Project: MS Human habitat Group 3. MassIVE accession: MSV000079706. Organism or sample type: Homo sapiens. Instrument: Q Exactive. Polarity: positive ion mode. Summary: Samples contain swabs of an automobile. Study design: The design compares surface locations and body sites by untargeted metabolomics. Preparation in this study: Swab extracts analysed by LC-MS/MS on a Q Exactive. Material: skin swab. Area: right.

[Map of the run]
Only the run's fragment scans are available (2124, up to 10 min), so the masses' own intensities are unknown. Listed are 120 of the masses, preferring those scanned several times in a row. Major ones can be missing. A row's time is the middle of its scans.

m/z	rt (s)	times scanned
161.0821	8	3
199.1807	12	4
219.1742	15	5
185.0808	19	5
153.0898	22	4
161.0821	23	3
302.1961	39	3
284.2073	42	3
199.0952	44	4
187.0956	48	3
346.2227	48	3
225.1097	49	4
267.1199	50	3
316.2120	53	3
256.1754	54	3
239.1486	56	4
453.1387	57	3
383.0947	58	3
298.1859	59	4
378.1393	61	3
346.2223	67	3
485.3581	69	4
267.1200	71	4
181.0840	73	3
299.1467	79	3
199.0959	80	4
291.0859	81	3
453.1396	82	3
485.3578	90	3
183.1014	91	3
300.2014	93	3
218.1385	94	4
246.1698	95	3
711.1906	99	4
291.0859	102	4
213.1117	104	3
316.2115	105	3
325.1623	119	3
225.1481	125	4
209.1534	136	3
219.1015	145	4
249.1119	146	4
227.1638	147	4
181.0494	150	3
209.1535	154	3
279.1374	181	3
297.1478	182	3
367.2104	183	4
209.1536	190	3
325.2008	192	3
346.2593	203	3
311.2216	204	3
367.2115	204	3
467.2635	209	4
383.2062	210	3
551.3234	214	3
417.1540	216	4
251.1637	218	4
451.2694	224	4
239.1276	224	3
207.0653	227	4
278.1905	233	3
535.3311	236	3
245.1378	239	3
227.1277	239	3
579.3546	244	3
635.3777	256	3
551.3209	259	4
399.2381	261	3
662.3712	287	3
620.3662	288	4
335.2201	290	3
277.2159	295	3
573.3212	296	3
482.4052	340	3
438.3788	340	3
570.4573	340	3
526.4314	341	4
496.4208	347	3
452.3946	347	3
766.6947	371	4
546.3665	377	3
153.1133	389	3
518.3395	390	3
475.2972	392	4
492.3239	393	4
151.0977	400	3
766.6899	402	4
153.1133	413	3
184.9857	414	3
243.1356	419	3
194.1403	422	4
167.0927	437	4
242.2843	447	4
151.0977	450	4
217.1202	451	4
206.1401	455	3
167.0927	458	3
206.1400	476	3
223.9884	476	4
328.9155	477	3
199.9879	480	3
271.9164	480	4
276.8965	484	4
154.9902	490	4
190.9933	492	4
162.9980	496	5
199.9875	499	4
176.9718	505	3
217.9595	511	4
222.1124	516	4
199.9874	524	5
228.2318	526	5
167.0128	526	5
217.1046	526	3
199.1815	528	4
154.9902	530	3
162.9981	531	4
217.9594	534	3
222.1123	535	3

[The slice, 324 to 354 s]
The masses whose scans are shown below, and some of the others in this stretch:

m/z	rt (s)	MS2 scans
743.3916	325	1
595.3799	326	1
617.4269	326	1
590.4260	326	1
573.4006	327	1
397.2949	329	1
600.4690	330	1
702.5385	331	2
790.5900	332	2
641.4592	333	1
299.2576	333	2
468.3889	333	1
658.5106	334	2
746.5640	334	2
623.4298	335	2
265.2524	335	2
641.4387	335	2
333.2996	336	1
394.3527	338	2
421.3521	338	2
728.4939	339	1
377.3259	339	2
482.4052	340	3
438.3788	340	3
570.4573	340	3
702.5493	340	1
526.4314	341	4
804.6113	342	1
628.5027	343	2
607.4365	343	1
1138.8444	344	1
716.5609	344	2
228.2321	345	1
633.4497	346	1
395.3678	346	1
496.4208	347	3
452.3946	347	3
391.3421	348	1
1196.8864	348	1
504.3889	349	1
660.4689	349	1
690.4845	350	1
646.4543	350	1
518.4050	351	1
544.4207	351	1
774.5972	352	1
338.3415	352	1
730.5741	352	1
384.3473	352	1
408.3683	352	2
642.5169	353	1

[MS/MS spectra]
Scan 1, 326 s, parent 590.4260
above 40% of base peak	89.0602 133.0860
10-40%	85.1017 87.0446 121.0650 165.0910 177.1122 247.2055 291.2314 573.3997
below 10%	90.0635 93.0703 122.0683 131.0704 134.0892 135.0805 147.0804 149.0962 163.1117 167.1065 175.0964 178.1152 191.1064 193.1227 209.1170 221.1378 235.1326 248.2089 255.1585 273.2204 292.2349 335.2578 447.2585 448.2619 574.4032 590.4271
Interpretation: Tentatively CCCCCCCCCc1ccc(OCCOCCOCCOCCOCCOCCOCCOCCO)cc1 or a related isomer (C31H56O9, [M+NH4]+). Estimated probability 0.52. Class: Phenol ethers.
Chance of each structure for C31H56O9 [M+NH4]+:
0.30 CCCCCCCCCc1ccc(OCCOCCOCCOCCOCCOCCOCCOCCO)cc1
0.20 CCCCCCC(C)(C)c1ccc(OCCOCCOCCOCCOCCOCCOCCOCCO)cc1
0.50 none of these
Peak assignments:
85.1017 C6H13+
87.0446 C4H7O2+
121.0650 C8H9O+
131.0704 C6H11O3+
147.0804 C10H11O+
149.0962 C10H13O+
165.0910 C10H13O2+
209.1170 C12H17O3+
247.2055 C17H27O+
291.2314 C19H31O2+
447.2585 C22H39O9+ (loss of C9H21N)
573.3997 C31H57O9+ (loss of NH3)
590.4271 precursor

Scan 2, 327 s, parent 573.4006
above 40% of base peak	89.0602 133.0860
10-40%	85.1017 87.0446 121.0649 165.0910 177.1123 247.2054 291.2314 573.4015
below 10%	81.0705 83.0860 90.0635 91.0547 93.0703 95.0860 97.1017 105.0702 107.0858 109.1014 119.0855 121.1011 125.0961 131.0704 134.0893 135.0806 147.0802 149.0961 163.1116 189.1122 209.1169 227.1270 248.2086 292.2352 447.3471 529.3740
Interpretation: Comes out with scan 1, and the two masses fit one molecule, C31H56O9, as [M+NH4]+ there and [M+H]+ here. That would make the ion C31H57O9+.
Peak assignments:
81.0705 C6H9+
83.0860 C6H11+
85.1017 C6H13+
87.0446 C4H7O2+
93.0703 C7H9+
95.0860 C7H11+
97.1017 C7H13+
105.0702 C8H9+
107.0858 C8H11+
109.1014 C8H13+
121.0649 C8H9O+
131.0704 C6H11O3+
147.0802 C10H11O+
149.0961 C10H13O+
163.1116 C11H15O+
165.0910 C10H13O2+
189.1122 C9H17O4+
209.1169 C12H17O3+
247.2054 C17H27O+
291.2314 C19H31O2+
447.3471 C28H47O4+
573.4015 precursor

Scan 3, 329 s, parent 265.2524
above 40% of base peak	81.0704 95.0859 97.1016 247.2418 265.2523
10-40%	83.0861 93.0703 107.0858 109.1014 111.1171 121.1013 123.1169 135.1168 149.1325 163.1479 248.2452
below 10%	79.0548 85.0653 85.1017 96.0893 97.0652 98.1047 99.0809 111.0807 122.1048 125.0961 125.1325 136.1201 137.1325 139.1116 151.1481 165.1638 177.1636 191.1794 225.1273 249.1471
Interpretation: Composition C18H33O+; not identified further. Estimated probability 1.00. Class: Fatty Acyls.
Peak assignments:
79.0548 C6H7+ (loss of C12H26O)
81.0704 C6H9+ (loss of C12H24O)
83.0861 C6H11+ (loss of C12H22O)
85.0653 C5H9O+ (loss of C13H24)
85.1017 C6H13+ (loss of C12H20O)
93.0703 C7H9+ (loss of C11H24O)
95.0859 C7H11+ (loss of C11H22O)
97.0652 C6H9O+ (loss of C12H24)
97.1016 C7H13+ (loss of C11H20O)
99.0809 C6H11O+ (loss of C12H22)
107.0858 C8H11+ (loss of C10H22O)
109.1014 C8H13+ (loss of C10H20O)
111.0807 C7H11O+ (loss of C11H22)
111.1171 C8H15+ (loss of C10H18O)
123.1169 C9H15+ (loss of C9H18O)
125.1325 C9H17+ (loss of C9H16O)
135.1168 C10H15+ (loss of C8H18O)
137.1325 C10H17+ (loss of C8H16O)
139.1116 C9H15O+ (loss of C9H18)
149.1325 C11H17+ (loss of C7H16O)
151.1481 C11H19+ (loss of C7H14O)
163.1479 C12H19+ (loss of C6H14O)
165.1638 C12H21+ (loss of C6H12O)
177.1636 C13H21+ (loss of C5H12O)
191.1794 C14H23+ (loss of C4H10O)
247.2418 C18H31+ (loss of H2O)
265.2523 precursor

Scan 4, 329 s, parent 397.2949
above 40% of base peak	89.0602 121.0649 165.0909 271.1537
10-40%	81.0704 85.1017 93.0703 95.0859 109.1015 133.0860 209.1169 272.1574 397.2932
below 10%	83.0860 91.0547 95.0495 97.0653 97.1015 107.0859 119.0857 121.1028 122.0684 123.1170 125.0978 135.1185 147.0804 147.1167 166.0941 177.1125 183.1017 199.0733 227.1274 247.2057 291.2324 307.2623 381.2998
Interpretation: Ion C23H41O5+, likely [M+H]+ of C23H40O5; structure open. Estimated probability 0.96.
Chance of each structure for C23H40O5 [M+H]+:
0.29 nonoxynol 4, CCCCCCCCCc1ccc(OCCOCCOCCOCCO)cc1
0.12 CCCCCCC(C)(C)c1ccc(OCCOCCOCCOCCO)cc1
0.59 none of these
Peak assignments:
81.0704 C6H9+
83.0860 C6H11+
85.1017 C6H13+
91.0547 C7H7+
93.0703 C7H9+
95.0495 C6H7O+
95.0859 C7H11+
97.0653 C6H9O+
97.1015 C7H13+
107.0859 C8H11+
109.1015 C8H13+
119.0857 C9H11+
121.0649 C8H9O+
123.1170 C9H15+
147.0804 C10H11O+
147.1167 C11H15+
165.0909 C10H13O2+
183.1017 C10H15O3+
209.1169 C12H17O3+ (loss of C11H24O2)
227.1274 C12H19O4+ (loss of C11H22O)
247.2057 C17H27O+ (loss of C6H14O4)
271.1537 C14H23O5+ (loss of C9H18)
291.2324 C19H31O2+ (loss of C4H10O3)
397.2932 precursor

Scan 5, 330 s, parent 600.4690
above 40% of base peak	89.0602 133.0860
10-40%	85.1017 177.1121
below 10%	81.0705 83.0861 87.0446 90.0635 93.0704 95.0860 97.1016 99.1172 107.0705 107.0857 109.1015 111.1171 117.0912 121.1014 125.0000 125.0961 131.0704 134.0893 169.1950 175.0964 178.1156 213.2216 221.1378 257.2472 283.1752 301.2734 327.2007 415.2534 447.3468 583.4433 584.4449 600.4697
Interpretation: Ion C30H66NO10+, likely [M+NH4]+ of C30H62O10; structure open. Estimated probability 0.95. Class: Organooxygen compounds.
Chance of each structure for C30H62O10 [M+NH4]+:
0.51 CCCCCCCCCCOCC(C)OCC(C)OCCOCCOCCOCCOCCOCCOCCO
0.03 Polidocanol, CCCCCCCCCCCCOCCOCCOCCOCCOCCOCCOCCOCCOCCO
0.46 none of these
Peak assignments:
85.1017 C6H13+
87.0446 C4H7O2+
89.0602 C4H9O2+
97.1016 C7H13+
117.0912 C6H13O2+
177.1121 C8H17O4+
221.1378 C10H21O5+
257.2472 C16H33O2+
415.2534 C18H39O10+ (loss of C12H27N)
583.4433 C30H63O10+ (loss of NH3)
600.4697 precursor

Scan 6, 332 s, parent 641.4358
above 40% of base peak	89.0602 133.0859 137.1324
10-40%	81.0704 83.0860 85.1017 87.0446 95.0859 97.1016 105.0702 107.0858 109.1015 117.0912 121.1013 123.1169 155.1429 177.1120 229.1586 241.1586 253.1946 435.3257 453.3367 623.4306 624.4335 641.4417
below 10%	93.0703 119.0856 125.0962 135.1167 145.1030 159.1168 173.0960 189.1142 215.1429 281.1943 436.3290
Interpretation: By mass alone: 159.1168 C12H15+, 137.1324 C10H17+, 135.1167 C10H15+, 123.1169 C9H15+, 119.0856 C9H11+, 117.0912 C6H13O2+, 109.1015 C8H13+, 107.0858 C8H11+, 105.0702 C8H9+, 97.1016 C7H13+, 95.0859 C7H11+, 93.0703 C7H9+, 89.0602 C4H9O2+, 87.0446 C4H7O2+, 85.1017 C6H13+, 83.0860 C6H11+, 81.0704 C6H9+. Commonly read as 89.0602 (polyethylene glycol unit), though other structures fit.

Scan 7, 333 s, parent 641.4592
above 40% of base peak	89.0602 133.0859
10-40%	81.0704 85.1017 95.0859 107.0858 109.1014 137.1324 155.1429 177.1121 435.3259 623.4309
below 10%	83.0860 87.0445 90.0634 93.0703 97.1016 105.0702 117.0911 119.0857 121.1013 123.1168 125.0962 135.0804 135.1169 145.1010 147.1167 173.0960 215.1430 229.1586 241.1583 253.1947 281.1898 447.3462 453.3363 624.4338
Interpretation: By mass alone: 137.1324 C10H17+, 123.1168 C9H15+, 119.0857 C9H11+, 117.0911 C6H13O2+, 109.1014 C8H13+, 107.0858 C8H11+, 105.0702 C8H9+, 97.1016 C7H13+, 95.0859 C7H11+, 93.0703 C7H9+, 89.0602 C4H9O2+, 87.0445 C4H7O2+, 85.1017 C6H13+, 83.0860 C6H11+, 81.0704 C6H9+. Commonly read as 89.0602 (polyethylene glycol unit), though other structures fit.

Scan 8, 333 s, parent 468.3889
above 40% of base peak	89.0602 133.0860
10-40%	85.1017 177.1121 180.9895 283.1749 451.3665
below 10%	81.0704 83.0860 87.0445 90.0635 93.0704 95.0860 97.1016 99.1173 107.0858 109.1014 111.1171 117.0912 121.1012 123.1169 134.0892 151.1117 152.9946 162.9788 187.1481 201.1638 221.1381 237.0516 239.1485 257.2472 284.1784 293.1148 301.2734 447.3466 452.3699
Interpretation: Ion C24H54NO7+, likely [M+NH4]+ of C24H50O7; structure open. Estimated probability 0.94. Class: Organooxygen compounds.
Chance of each structure for C24H50O7 [M+NH4]+:
0.44 Hexaethylene glycol monododecyl ether, CCCCCCCCCCCCOCCOCCOCCOCCOCCOCCO
0.56 none of these
Peak assignments:
83.0860 C6H11+
85.1017 C6H13+
87.0445 C4H7O2+
95.0860 C7H11+
97.1016 C7H13+
109.1014 C8H13+
117.0912 C6H13O2+
257.2472 C16H33O2+
283.1749 C12H27O7+ (loss of C12H27N)

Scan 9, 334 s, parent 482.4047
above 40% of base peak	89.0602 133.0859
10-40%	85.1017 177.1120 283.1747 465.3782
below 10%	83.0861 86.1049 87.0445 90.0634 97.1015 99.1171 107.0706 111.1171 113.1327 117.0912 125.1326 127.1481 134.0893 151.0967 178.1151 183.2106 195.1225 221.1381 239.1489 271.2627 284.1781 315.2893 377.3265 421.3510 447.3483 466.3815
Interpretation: Ion C25H56NO7+, likely [M+NH4]+ of C25H52O7; structure open. Estimated probability 0.99. Class: Organooxygen compounds.
Peak assignments:
85.1017 C6H13+
99.1171 C7H15+
283.1747 C12H27O7+ (loss of C13H29N)
465.3782 C25H53O7+ (loss of NH3)

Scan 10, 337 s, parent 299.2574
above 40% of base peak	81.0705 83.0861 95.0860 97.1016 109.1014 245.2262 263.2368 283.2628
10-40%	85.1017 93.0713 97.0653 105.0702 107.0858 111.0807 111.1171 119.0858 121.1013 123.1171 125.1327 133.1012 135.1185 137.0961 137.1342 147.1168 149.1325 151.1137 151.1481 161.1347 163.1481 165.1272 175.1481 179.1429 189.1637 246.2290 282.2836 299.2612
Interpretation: Ion C18H35O3+, likely [M+H]+ of C18H34O3; structure open. Estimated probability 0.80.
Chance of each structure for C18H34O3 [M+H]+:
0.31 FA 18:1+1O, CCCCCCCCC1OC1CCCCCCCC(=O)O
0.05 10-Oxooctadecanoic acid, CCCCCCCCC(=O)CCCCCCCCC(=O)O
0.04 12-Oxooctadecanoic acid, CCCCCCC(=O)CCCCCCCCCCC(=O)O
0.60 none of these
Peak assignments:
81.0705 C6H9+
83.0861 C6H11+
85.1017 C6H13+
95.0860 C7H11+
97.0653 C6H9O+
97.1016 C7H13+
105.0702 C8H9+
107.0858 C8H11+
109.1014 C8H13+ (loss of C10H22O3)
111.0807 C7H11O+ (loss of C11H24O2)
111.1171 C8H15+ (loss of C10H20O3)
119.0858 C9H11+
123.1171 C9H15+ (loss of C9H20O3)
125.1327 C9H17+ (loss of C9H18O3)
137.0961 C9H13O+
147.1168 C11H15+
149.1325 C11H17+
151.1481 C11H19+ (loss of C7H16O3)
163.1481 C12H19+
245.2262 C18H29+ (loss of 3 H2O)
263.2368 C18H31O+ (loss of 2 H2O)
299.2612 precursor

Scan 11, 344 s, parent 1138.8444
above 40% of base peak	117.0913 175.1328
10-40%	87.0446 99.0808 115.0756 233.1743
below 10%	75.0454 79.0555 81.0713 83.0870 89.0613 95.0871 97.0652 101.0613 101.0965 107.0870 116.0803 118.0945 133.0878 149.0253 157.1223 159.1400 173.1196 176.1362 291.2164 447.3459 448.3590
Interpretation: Tentatively CC(O)COC(C)COC(C)COC(C)COC(C)COC(C)COC(C)COC(C)COC(C)COC(C)COC(C)COC(C)COC(C)COC(C)COC(C)COC(C)COC(C)COC(C)COC(C)CO (C57H116O20, [M+NH4]+). Estimated probability 0.62.
Chance of each structure for C57H116O20 [M+NH4]+:
0.62 CC(O)COC(C)COC(C)COC(C)COC(C)COC(C)COC(C)COC(C)COC(C)COC(C)COC(C)COC(C)COC(C)COC(C)COC(C)COC(C)COC(C)COC(C)COC(C)CO
0.38 none of these
Peak assignments:
87.0446 C4H7O2+
97.0652 C6H9O+
99.0808 C6H11O+
101.0965 C6H13O+
115.0756 C6H11O2+
117.0913 C6H13O2+
157.1223 C9H17O2+
175.1328 C9H19O3+
233.1743 C12H25O4+
447.3459 C28H47O4+

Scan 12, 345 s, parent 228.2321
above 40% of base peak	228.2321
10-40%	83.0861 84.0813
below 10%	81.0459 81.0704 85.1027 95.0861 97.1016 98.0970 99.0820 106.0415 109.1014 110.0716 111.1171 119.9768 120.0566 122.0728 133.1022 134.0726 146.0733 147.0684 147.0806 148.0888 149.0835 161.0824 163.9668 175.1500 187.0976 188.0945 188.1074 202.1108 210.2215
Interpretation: Ion C14H30NO+, likely [M+H]+ of C14H29NO; structure open. Estimated probability 0.97.
Chance of each structure for C14H29NO [M+H]+:
0.19 N-tetradecylidenehydroxylamine, CCCCCCCCCCCCCC=NO
0.81 none of these
Peak assignments:
81.0704 C6H9+
83.0861 C6H11+ (loss of C8H19NO)
84.0813 C5H10N+ (loss of C9H20O)
95.0861 C7H11+
97.1016 C7H13+ (loss of C7H17NO)
98.0970 C6H12N+ (loss of C8H18O)
109.1014 C8H13+
111.1171 C8H15+ (loss of C6H15NO)
210.2215 C14H28N+ (loss of H2O)
228.2321 precursor

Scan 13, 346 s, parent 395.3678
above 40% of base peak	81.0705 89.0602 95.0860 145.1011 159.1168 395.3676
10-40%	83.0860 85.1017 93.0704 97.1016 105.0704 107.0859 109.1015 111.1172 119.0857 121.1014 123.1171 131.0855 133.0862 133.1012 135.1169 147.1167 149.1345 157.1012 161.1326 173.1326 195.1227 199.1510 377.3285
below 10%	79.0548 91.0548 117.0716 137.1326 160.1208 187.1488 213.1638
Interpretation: Ion C29H47+, likely [M+H-2H2O]+ of C29H50O2; structure open. Estimated probability 0.84. Class: Steroids and steroid derivatives.
Peak assignments:
79.0548 C6H7+
81.0705 C6H9+
83.0860 C6H11+
85.1017 C6H13+
91.0548 C7H7+
93.0704 C7H9+
95.0860 C7H11+
97.1016 C7H13+
105.0704 C8H9+
107.0859 C8H11+
109.1015 C8H13+
111.1172 C8H15+
119.0857 C9H11+
123.1171 C9H15+
131.0855 C10H11+
135.1169 C10H15+
137.1326 C10H17+
145.1011 C11H13+
147.1167 C11H15+
157.1012 C12H13+
159.1168 C12H15+
161.1326 C12H17+
173.1326 C13H17+
187.1488 C14H19+
213.1638 C16H21+ (loss of C13H26)
395.3676 precursor

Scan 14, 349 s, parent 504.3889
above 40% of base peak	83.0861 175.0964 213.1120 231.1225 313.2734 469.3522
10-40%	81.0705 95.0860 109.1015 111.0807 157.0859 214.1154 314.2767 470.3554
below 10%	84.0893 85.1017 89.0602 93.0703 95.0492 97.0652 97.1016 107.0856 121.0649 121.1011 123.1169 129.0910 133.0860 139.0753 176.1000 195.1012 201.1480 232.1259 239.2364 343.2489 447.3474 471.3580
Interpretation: Ion C27H54NO7+, likely [M+NH4]+ of C27H50O7; structure open. Estimated probability 0.98. Class: Glycerolipids.
Peak assignments:
81.0705 C6H9+
83.0861 C6H11+
85.1017 C6H13+
93.0703 C7H9+
95.0860 C7H11+
97.1016 C7H13+
109.1015 C8H13+
111.0807 C7H11O+
123.1169 C9H15+
129.0910 C7H13O2+
139.0753 C8H11O2+
157.0859 C8H13O3+
175.0964 C8H15O4+
213.1120 C11H17O4+
231.1225 C11H19O5+
313.2734 C19H37O3+ (loss of C8H17NO4)
469.3522 C27H49O6+ (loss of H2O + NH3)

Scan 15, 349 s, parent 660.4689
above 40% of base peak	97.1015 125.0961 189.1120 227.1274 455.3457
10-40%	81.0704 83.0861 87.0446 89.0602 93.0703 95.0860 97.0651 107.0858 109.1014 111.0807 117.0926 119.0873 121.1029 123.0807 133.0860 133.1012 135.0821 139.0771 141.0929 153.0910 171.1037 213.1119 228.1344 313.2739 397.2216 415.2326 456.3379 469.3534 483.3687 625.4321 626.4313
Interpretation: Best ion formula, uncertain: C35H66NO10+.
Peak assignments:
81.0704 C6H9+
83.0861 C6H11+
87.0446 C4H7O2+
93.0703 C7H9+
95.0860 C7H11+
97.0651 C6H9O+
97.1015 C7H13+
107.0858 C8H11+
109.1014 C8H13+
111.0807 C7H11O+
153.0910 C9H13O2+
171.1037 C12H13N+•
189.1120 C9H17O4+
213.1119 C11H17O4+
227.1274 C12H19O4+
313.2739 C19H37O3+
415.2326 C21H35O8+
469.3534 C27H49O6+ (loss of C8H17NO4)
483.3687 C28H51O6+ (loss of C7H15NO4)
625.4321 C35H61O9+ (loss of H2O + NH3)

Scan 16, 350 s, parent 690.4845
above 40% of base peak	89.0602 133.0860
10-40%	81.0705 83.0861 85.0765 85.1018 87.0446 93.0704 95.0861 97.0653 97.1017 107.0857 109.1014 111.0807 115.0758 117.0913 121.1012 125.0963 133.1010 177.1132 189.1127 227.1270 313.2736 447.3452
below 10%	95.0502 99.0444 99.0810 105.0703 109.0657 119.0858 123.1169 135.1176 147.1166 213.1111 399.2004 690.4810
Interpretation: By mass alone: 147.1166 C11H15+, 135.1176 C10H15+, 123.1169 C9H15+, 119.0858 C9H11+, 117.0913 C6H13O2+, 115.0758 C6H11O2+, 111.0807 C7H11O+, 109.1014 C8H13+, 107.0857 C8H11+, 105.0703 C8H9+, 99.0810 C6H11O+, 99.0444 C5H7O2+, 97.1017 C7H13+, 97.0653 C6H9O+, 95.0861 C7H11+, 93.0704 C7H9+, 89.0602 C4H9O2+, 87.0446 C4H7O2+, 85.1018 C6H13+, 85.0765 C4H9N2+, 83.0861 C6H11+, 81.0705 C6H9+. Commonly read as 89.0602 (polyethylene glycol unit), though other structures fit.

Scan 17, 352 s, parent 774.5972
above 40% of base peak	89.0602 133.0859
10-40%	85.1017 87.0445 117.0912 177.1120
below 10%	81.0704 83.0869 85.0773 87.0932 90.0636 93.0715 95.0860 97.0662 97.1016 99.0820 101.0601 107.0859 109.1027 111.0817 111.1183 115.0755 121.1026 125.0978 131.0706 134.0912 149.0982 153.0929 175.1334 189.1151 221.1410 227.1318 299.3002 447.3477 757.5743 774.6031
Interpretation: Ion C39H84NO13+, likely [M+NH4]+ of C39H80O13; structure open. Estimated probability 0.95. Class: Organooxygen compounds.
Chance of each structure for C39H80O13 [M+NH4]+:
0.49 CCCCCCCCCCCCCCCOCCOCCOCCOCCOCCOCCOCCOCCOCCOCCOCCOCCO
0.51 none of these
Peak assignments:
81.0704 C6H9+
85.1017 C6H13+
87.0445 C4H7O2+
89.0602 C4H9O2+
95.0860 C7H11+
97.1016 C7H13+
101.0601 C5H9O2+
107.0859 C8H11+
115.0755 C6H11O2+
117.0912 C6H13O2+
131.0706 C6H11O3+
175.1334 C9H19O3+
177.1120 C8H17O4+
774.6031 precursor

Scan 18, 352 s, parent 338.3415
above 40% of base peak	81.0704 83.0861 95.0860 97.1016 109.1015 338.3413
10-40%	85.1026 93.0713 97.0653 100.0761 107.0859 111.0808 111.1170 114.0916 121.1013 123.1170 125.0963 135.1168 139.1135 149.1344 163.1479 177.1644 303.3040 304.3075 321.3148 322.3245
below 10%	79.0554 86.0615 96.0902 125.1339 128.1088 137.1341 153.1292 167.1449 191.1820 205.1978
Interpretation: Composition C22H44NO+; not identified further. Estimated probability 1.00.
Peak assignments:
81.0704 C6H9+
83.0861 C6H11+
95.0860 C7H11+
97.0653 C6H9O+
97.1016 C7H13+
100.0761 C5H10NO+
107.0859 C8H11+
109.1015 C8H13+
111.0808 C7H11O+
111.1170 C8H15+
114.0916 C6H12NO+
123.1170 C9H15+
135.1168 C10H15+
163.1479 C12H19+
177.1644 C13H21+
303.3040 C22H39+ (loss of H2O + NH3)
321.3148 C22H41O+ (loss of NH3)
338.3413 precursor

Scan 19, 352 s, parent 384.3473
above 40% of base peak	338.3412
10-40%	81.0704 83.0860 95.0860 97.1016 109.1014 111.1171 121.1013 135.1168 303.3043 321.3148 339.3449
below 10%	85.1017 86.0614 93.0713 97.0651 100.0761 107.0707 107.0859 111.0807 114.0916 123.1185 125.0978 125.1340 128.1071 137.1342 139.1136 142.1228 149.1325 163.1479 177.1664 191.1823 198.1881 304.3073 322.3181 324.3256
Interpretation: Ion C23H46NO3+, likely [M+H]+ of C23H45NO3; structure open. Estimated probability 0.96.
Chance of each structure for C23H45NO3 [M+H]+:
0.09 23-amino-23-oxotricosanoic acid, NC(=O)CCCCCCCCCCCCCCCCCCCCCC(=O)O
0.05 2-amino-8-oxotricosanoic acid, CCCCCCCCCCCCCCCC(=O)CCCCCC(N)C(=O)O
0.86 none of these
Peak assignments:
81.0704 C6H9+
83.0860 C6H11+
85.1017 C6H13+
95.0860 C7H11+
97.0651 C6H9O+
97.1016 C7H13+
100.0761 C5H10NO+
107.0707 C4H11O3+
107.0859 C8H11+
109.1014 C8H13+
111.0807 C7H11O+
111.1171 C8H15+
114.0916 C6H12NO+
128.1071 C7H14NO+
135.1168 C10H15+
142.1228 C8H16NO+
149.1325 C11H17+
163.1479 C12H19+
303.3043 C22H39+
321.3148 C22H41O+ (loss of CH5NO2)
324.3256 C21H42NO+ (loss of C2H4O2)
338.3412 C22H44NO+ (loss of CH2O2)

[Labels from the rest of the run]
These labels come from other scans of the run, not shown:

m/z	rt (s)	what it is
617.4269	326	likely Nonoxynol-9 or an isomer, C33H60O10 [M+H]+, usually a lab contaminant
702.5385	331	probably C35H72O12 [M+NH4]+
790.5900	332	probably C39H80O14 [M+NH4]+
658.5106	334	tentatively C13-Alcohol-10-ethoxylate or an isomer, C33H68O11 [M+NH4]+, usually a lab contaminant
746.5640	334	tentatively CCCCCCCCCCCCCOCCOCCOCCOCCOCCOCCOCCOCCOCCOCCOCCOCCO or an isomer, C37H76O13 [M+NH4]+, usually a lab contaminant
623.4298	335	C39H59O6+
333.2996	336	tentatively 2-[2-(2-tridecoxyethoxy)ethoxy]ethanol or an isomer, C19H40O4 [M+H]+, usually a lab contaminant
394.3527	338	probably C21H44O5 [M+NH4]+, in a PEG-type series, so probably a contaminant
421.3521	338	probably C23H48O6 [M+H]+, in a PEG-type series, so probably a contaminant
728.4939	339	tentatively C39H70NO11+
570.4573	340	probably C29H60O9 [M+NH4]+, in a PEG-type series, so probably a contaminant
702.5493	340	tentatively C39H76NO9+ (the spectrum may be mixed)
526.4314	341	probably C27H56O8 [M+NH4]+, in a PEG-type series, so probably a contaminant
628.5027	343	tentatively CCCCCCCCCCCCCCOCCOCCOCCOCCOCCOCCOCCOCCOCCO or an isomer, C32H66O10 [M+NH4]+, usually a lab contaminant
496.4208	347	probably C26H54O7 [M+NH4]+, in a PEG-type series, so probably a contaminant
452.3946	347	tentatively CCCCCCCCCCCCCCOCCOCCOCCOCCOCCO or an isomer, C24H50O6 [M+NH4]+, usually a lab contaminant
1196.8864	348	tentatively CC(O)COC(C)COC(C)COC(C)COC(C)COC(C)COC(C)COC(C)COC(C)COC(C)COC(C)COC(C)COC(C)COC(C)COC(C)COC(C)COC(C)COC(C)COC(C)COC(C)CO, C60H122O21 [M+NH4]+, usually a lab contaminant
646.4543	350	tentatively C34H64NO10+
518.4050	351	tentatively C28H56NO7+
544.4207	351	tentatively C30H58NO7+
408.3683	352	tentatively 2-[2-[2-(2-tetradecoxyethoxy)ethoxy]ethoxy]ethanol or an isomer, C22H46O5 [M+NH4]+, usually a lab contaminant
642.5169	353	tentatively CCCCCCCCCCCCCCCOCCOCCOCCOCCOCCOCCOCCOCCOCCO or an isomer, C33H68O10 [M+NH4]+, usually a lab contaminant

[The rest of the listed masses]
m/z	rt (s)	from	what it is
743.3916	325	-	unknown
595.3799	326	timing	probably [M+Na]+ of the molecule that gives 590.4260 (tentatively CCCCCCCCCc1ccc(OCCOCCOCCOCCOCCOCCOCCOCCO)cc1 or an isomer), usually a lab contaminant
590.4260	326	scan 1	tentatively CCCCCCCCCc1ccc(OCCOCCOCCOCCOCCOCCOCCOCCO)cc1 or an isomer, C31H56O9 [M+NH4]+, usually a lab contaminant
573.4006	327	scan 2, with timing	probably [M+H]+ of the molecule that gives 590.4260 (tentatively CCCCCCCCCc1ccc(OCCOCCOCCOCCOCCOCCOCCOCCO)cc1 or an isomer), usually a lab contaminant
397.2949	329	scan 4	probably C23H40O5 [M+H]+, in a PEG-type series, so probably a contaminant
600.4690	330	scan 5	probably C30H62O10 [M+NH4]+
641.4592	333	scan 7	unknown
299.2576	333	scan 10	probably C18H34O3 [M+H]+
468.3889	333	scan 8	probably C24H50O7 [M+NH4]+
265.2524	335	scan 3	C18H33O+
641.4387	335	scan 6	unknown
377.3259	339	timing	probably [M+H]+ of the molecule that gives 394.3527 (C21H44O5), in a PEG-type series, so probably a contaminant
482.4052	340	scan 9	probably C25H52O7 [M+NH4]+, in a PEG-type series, so probably a contaminant
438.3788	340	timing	probably [M+NH4]+ of the molecule that gives 421.3521 (C23H48O6), in a PEG-type series, so probably a contaminant
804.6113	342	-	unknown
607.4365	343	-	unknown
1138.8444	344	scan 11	tentatively CC(O)COC(C)COC(C)COC(C)COC(C)COC(C)COC(C)COC(C)COC(C)COC(C)COC(C)COC(C)COC(C)COC(C)COC(C)COC(C)COC(C)COC(C)COC(C)CO, C57H116O20 [M+NH4]+, usually a lab contaminant
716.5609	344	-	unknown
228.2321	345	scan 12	probably C14H29NO [M+H]+
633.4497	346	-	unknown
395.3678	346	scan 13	probably C29H50O2 [M+H-2H2O]+
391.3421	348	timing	probably [M+H]+ of the molecule that gives 408.3683 (C22H46O5), usually a lab contaminant
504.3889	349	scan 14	probably C27H50O7 [M+NH4]+
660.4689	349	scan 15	tentatively C35H66NO10+
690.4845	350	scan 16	unknown
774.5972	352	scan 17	probably C39H80O13 [M+NH4]+
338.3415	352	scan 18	C22H44NO+
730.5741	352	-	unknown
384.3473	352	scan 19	probably C23H45NO3 [M+H]+

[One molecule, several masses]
- At 326 s, 3 masses probably come from one molecule, tentatively CCCCCCCCCc1ccc(OCCOCCOCCOCCOCCOCCOCCOCCO)cc1 or an isomer (C31H56O9), usually a lab contaminant: 590.4260 [M+NH4]+, 573.4006 [M+H]+ and 595.3799 [M+Na]+.
- At 338 s, 2 masses probably come from one molecule, C21H44O5, in a PEG-type series, so probably a contaminant: 394.3527 [M+NH4]+ and 377.3259 [M+H]+.
- At 338 s, 2 masses probably come from one molecule, C23H48O6, in a PEG-type series, so probably a contaminant: 421.3521 [M+H]+ and 438.3788 [M+NH4]+.
- At 352 s, 2 masses probably come from one molecule, tentatively 2-[2-[2-(2-tetradecoxyethoxy)ethoxy]ethoxy]ethanol or an isomer (C22H46O5), usually a lab contaminant: 408.3683 [M+NH4]+ and 391.3421 [M+H]+.